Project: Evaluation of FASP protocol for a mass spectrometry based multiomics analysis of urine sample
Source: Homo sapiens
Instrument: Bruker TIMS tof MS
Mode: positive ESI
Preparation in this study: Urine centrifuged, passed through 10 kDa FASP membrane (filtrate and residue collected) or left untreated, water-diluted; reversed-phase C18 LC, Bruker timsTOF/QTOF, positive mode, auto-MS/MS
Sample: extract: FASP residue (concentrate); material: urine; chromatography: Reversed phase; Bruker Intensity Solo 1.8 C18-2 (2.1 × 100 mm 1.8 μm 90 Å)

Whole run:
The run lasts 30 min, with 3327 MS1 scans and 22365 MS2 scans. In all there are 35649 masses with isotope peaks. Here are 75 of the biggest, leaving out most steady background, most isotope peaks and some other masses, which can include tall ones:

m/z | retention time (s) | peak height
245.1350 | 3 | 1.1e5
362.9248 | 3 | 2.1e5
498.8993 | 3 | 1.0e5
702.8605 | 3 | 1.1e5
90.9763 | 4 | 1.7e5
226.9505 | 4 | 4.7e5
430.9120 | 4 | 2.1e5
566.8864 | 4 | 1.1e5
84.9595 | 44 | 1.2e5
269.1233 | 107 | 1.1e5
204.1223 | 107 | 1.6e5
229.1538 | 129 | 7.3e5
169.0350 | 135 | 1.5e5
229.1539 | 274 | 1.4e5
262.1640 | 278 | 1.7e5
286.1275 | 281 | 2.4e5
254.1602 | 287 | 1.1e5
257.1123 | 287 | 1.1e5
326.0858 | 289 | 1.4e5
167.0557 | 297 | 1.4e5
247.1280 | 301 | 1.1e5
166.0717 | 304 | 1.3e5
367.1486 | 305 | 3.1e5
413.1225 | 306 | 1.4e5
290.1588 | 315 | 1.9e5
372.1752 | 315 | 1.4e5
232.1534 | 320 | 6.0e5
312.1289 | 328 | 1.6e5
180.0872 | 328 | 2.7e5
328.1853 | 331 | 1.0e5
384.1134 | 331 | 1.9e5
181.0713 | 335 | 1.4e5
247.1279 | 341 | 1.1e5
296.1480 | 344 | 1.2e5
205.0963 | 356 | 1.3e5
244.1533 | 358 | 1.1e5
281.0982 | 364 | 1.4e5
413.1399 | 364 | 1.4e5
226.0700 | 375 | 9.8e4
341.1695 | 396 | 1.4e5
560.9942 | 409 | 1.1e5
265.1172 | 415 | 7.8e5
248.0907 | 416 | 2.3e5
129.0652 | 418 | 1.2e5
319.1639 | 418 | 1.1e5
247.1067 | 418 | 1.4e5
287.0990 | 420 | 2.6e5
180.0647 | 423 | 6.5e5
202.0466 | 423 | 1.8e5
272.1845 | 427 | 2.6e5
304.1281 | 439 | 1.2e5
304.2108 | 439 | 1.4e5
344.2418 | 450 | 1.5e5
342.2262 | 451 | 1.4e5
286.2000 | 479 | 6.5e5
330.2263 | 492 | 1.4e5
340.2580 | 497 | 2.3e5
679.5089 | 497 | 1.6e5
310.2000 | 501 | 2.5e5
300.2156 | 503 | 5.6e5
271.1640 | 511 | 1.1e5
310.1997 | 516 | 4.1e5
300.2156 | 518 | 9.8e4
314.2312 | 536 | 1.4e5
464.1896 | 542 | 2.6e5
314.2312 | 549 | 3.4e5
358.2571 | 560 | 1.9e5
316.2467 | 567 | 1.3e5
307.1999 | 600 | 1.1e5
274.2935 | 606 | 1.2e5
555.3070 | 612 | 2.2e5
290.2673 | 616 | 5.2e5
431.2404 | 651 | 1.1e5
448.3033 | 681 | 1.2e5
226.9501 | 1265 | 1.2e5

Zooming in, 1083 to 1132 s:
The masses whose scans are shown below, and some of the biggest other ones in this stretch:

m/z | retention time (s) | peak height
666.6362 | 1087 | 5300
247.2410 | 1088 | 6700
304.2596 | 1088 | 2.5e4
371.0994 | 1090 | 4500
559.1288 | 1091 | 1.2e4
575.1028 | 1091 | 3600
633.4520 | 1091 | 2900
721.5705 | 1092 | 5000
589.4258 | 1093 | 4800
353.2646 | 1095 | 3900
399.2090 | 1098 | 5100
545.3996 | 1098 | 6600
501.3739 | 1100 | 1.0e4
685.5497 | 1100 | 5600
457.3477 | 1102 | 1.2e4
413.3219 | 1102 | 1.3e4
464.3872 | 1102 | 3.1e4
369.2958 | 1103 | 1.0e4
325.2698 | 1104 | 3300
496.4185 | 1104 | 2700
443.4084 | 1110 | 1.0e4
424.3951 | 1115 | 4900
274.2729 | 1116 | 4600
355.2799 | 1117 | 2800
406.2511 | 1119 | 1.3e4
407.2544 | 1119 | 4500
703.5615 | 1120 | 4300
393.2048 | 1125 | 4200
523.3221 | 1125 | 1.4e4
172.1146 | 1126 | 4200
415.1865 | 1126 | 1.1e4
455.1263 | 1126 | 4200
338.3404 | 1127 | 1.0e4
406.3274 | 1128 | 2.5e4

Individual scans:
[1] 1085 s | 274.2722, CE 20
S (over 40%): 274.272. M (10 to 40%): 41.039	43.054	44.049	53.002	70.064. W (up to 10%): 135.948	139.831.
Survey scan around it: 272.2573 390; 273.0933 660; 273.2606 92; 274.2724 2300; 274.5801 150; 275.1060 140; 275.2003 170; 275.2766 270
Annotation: The ion is C16H36NO2+. This scan alone may not settle the call.
Fragment ions: 41.039: C3H5+ | 43.054: C3H7+ | 274.272: C16H36NO2+ precursor

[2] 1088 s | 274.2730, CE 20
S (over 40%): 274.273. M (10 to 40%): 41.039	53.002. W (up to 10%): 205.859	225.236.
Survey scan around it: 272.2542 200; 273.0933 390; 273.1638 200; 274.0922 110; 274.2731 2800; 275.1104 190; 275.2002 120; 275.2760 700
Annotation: Tentatively Palmitic acid, CCCCCCCCCCCCCCCC(=O)O or a related isomer (C16H32O2, [M+NH4]+). This scan alone may not settle the call.
Structure candidates for C16H32O2 [M+NH4]+, most likely first: Palmitic acid, CCCCCCCCCCCCCCCC(=O)O (0.27) | not listed (0.73)
Fragment ions: 41.039: C3H5+ | 274.273: C16H36NO2+ precursor

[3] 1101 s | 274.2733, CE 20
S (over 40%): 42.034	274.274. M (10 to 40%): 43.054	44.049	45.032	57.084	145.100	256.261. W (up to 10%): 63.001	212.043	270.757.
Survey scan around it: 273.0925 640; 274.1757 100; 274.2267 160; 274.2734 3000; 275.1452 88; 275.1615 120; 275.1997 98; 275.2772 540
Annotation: Tentatively Lauryldiethanolamine, CCCCCCCCCCCCN(CCO)CCO or a related isomer (C16H35NO2, [M+H]+). This scan alone may not settle the call.
Structure candidates, most likely first: Lauryldiethanolamine, CCCCCCCCCCCCN(CCO)CCO as [M+H]+ (0.36) | Palmitic acid, CCCCCCCCCCCCCCCC(=O)O as [M+NH4]+ (0.05) | not listed (0.59)
Fragment ions: 42.034: C2H4N+ | 43.054: C3H7+ | 44.049: C2H6N+ | 45.032: C2H5O+ | 274.274: C16H36NO2+ precursor

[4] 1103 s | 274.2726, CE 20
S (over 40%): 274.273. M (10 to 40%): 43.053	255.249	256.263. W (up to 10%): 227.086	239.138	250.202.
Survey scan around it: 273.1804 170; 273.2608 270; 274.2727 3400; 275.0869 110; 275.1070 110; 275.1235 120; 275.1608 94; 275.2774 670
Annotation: Best ion formula, uncertain: C16H36NO2+.
Fragment ions: 43.053: C3H7+ | 256.263: C16H34NO+ (loss of H2O) | 274.273: C16H36NO2+ precursor

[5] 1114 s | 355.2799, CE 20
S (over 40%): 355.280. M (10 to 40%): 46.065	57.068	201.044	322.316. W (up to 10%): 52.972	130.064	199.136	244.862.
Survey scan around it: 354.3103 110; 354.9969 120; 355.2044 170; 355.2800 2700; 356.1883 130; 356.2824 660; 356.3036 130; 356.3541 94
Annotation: Small ions: 130.064 C9H8N+, 46.065 C2H8N+.

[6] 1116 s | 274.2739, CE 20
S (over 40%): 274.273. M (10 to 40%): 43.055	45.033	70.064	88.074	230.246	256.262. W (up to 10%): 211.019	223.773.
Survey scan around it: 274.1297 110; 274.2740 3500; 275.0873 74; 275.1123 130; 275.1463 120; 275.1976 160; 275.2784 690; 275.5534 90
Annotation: Best ion formula, uncertain: C16H36NO2+.
Structure candidates, most likely first: Palmitic acid, CCCCCCCCCCCCCCCC(=O)O as [M+NH4]+ (0.18) | Lauryldiethanolamine, CCCCCCCCCCCCN(CCO)CCO as [M+H]+ (0.15) | not listed (0.67)
Fragment ions: 43.055: C3H7+ | 45.033: C2H5O+ | 70.064: C4H8N+ | 256.262: C16H34NO+ (loss of H2O) | 274.273: C16H36NO2+ precursor

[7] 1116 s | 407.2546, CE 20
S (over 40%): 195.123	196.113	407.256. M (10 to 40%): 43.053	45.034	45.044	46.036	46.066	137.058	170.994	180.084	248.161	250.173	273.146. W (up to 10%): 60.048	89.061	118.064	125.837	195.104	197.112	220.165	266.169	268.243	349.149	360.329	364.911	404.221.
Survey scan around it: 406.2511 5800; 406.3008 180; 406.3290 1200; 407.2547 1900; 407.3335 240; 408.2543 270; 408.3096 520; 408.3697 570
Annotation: The ion is C30H32N+. What was isolated is the M+1 isotope of that ion.

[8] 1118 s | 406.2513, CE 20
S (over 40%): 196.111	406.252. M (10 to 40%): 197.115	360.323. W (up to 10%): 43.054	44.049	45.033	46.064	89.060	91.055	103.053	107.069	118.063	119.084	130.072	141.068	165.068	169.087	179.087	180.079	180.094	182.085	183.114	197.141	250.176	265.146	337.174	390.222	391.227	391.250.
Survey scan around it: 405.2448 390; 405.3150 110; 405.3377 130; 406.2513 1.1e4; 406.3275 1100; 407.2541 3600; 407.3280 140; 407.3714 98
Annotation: Likely diAMS, CC(C)(c1ccccc1)c1ccc(Nc2ccc(C(C)(C)c3ccccc3)cc2)cc1 (C30H31N, [M+H]+). This scan alone may not settle the call.
Structure candidates for C30H31N [M+H]+, most likely first: diAMS, CC(C)(c1ccccc1)c1ccc(Nc2ccc(C(C)(C)c3ccccc3)cc2)cc1 (0.76) | not listed (0.24)
Fragment ions: 43.054: C3H7+ | 44.049: C2H6N+ | 46.064: C2H8N+ | 103.053: C8H7+ | 180.079: C13H10N+ | 196.111: C14H14N+ | 406.252: C30H32N+ precursor

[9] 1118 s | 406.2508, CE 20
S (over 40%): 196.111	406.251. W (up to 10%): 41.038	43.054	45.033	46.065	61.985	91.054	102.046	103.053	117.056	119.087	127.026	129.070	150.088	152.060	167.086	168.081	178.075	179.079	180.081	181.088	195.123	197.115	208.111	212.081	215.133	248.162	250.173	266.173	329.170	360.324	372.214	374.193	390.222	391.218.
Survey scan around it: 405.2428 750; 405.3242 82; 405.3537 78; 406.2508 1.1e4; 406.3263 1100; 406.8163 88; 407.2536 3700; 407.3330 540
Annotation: Tentatively diAMS, CC(C)(c1ccccc1)c1ccc(Nc2ccc(C(C)(C)c3ccccc3)cc2)cc1 (C30H31N, [M+H]+).
Structure candidates for C30H31N [M+H]+, most likely first: diAMS, CC(C)(c1ccccc1)c1ccc(Nc2ccc(C(C)(C)c3ccccc3)cc2)cc1 (0.68) | not listed (0.32)
Fragment ions: 41.038: C3H5+ | 43.054: C3H7+ | 196.111: C14H14N+ | 406.251: C30H32N+ precursor

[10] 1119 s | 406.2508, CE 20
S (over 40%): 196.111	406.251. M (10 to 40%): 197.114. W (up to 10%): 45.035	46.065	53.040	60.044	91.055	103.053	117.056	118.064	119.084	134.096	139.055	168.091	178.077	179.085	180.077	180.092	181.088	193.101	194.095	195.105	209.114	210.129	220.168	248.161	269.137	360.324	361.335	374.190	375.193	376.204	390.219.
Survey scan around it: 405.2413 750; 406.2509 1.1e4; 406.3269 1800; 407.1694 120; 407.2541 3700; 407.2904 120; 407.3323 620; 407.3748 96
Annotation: Likely diAMS, CC(C)(c1ccccc1)c1ccc(Nc2ccc(C(C)(C)c3ccccc3)cc2)cc1 (C30H31N, [M+H]+).
Structure candidates for C30H31N [M+H]+, most likely first: diAMS, CC(C)(c1ccccc1)c1ccc(Nc2ccc(C(C)(C)c3ccccc3)cc2)cc1 (0.77) | not listed (0.23)
Fragment ions: 91.055: C7H7+ | 118.064: C8H8N+ | 139.055: C11H7+ | 179.085: C14H11+ | 194.095: C14H12N+ | 196.111: C14H14N+ | 390.219: C29H28N+ (loss of CH4) | 406.251: C30H32N+ precursor

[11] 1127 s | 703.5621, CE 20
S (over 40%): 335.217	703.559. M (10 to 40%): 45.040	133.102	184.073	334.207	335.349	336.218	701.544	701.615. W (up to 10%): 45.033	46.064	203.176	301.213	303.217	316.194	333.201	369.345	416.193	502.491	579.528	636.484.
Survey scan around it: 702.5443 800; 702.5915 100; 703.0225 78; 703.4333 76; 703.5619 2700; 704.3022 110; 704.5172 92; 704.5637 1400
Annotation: C45H76NaO4+; most likely C45H76O4 as [M+Na]+. No structure assigned.
Fragment ions: 45.033: C2H5O+ | 301.213: C18H30NaO2+ | 335.217: C18H32NaO4+ | 703.559: C45H76NaO4+ precursor

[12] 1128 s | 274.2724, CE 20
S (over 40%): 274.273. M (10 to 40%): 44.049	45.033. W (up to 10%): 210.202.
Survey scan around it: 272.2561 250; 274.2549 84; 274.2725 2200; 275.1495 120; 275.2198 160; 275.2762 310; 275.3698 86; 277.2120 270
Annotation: The ion is C16H36NO2+. This scan alone may not settle the call.
Structure candidates for C16H35NO2 [M+H]+, most likely first: Lauryldiethanolamine, CCCCCCCCCCCCN(CCO)CCO (0.23) | not listed (0.77)
Fragment ions: 44.049: C2H6N+ | 45.033: C2H5O+ | 274.273: C16H36NO2+ precursor

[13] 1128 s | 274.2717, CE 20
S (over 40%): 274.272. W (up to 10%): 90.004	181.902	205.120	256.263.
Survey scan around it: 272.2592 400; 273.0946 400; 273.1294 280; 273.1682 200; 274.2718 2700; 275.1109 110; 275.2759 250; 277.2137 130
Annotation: The ion is C16H36NO2+. This scan alone may not settle the call.

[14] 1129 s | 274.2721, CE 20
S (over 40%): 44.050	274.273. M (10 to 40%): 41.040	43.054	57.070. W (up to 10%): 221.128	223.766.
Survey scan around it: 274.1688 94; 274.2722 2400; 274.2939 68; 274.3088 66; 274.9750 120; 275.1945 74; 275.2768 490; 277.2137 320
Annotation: The ion is C16H36NO2+.
Structure candidates, most likely first: Lauryldiethanolamine, CCCCCCCCCCCCN(CCO)CCO as [M+H]+ (0.25) | bis(2-hydroxyethyl)-methyl-undecylazanium, CCCCCCCCCCC[N+](C)(CCO)CCO as [M]+ (0.09) | Palmitic acid, CCCCCCCCCCCCCCCC(=O)O as [M+NH4]+ (0.05) | dihexyl-bis(2-hydroxyethyl)azanium, CCCCCC[N+](CCO)(CCO)CCCCCC as [M]+ (0.04) | CCCCCCCCCCCC[N+](C)(CO)CCO as [M]+ (in silico) (0.03) | not listed (0.54)
Fragment ions: 43.054: C3H7+ | 44.050: C2H6N+ | 57.070: C4H9+ | 274.273: C16H36NO2+ precursor

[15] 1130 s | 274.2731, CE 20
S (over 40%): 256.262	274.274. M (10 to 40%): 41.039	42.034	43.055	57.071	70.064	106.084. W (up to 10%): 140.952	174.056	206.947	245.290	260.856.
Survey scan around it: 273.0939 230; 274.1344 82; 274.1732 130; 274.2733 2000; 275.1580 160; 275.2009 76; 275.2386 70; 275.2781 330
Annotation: C16H36NO2+; most likely C16H35NO2 as [M+H]+. No structure assigned.
Structure candidates for C16H35NO2 [M+H]+, most likely first: Lauryldiethanolamine, CCCCCCCCCCCCN(CCO)CCO (0.44) | not listed (0.56)
Fragment ions: 41.039: C3H5+ | 42.034: C2H4N+ | 43.055: C3H7+ | 256.262: C16H34NO+ (loss of H2O) | 274.274: C16H36NO2+ precursor

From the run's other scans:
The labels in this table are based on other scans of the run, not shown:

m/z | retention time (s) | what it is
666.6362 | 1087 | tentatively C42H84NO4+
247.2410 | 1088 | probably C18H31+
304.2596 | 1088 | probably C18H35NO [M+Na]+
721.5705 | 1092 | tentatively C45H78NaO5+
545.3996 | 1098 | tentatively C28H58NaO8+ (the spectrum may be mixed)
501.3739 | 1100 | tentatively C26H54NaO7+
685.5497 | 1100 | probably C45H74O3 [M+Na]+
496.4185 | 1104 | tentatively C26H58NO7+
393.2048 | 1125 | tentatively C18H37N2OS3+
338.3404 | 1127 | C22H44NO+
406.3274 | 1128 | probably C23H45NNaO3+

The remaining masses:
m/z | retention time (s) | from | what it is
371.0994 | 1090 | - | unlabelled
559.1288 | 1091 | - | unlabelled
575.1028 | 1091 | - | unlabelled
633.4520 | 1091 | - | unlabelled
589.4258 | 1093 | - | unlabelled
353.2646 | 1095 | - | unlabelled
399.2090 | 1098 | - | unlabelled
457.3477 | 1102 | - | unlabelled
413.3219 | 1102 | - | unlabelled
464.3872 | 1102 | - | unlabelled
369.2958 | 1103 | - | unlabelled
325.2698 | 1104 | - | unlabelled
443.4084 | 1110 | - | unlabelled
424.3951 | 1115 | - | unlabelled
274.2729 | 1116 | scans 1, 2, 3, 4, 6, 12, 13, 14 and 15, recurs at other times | tentatively Palmitic acid or an isomer, C16H32O2 [M+NH4]+ (perhaps background, or a peak's tail)
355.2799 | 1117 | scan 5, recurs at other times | unlabelled (perhaps background, or a peak's tail)
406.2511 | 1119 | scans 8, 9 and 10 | likely diAMS, C30H31N [M+H]+, usually a lab contaminant
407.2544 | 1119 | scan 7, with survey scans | probably an isotope peak of 406.2511
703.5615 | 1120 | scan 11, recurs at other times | probably C45H76O4 [M+Na]+ (perhaps background, or a peak's tail)
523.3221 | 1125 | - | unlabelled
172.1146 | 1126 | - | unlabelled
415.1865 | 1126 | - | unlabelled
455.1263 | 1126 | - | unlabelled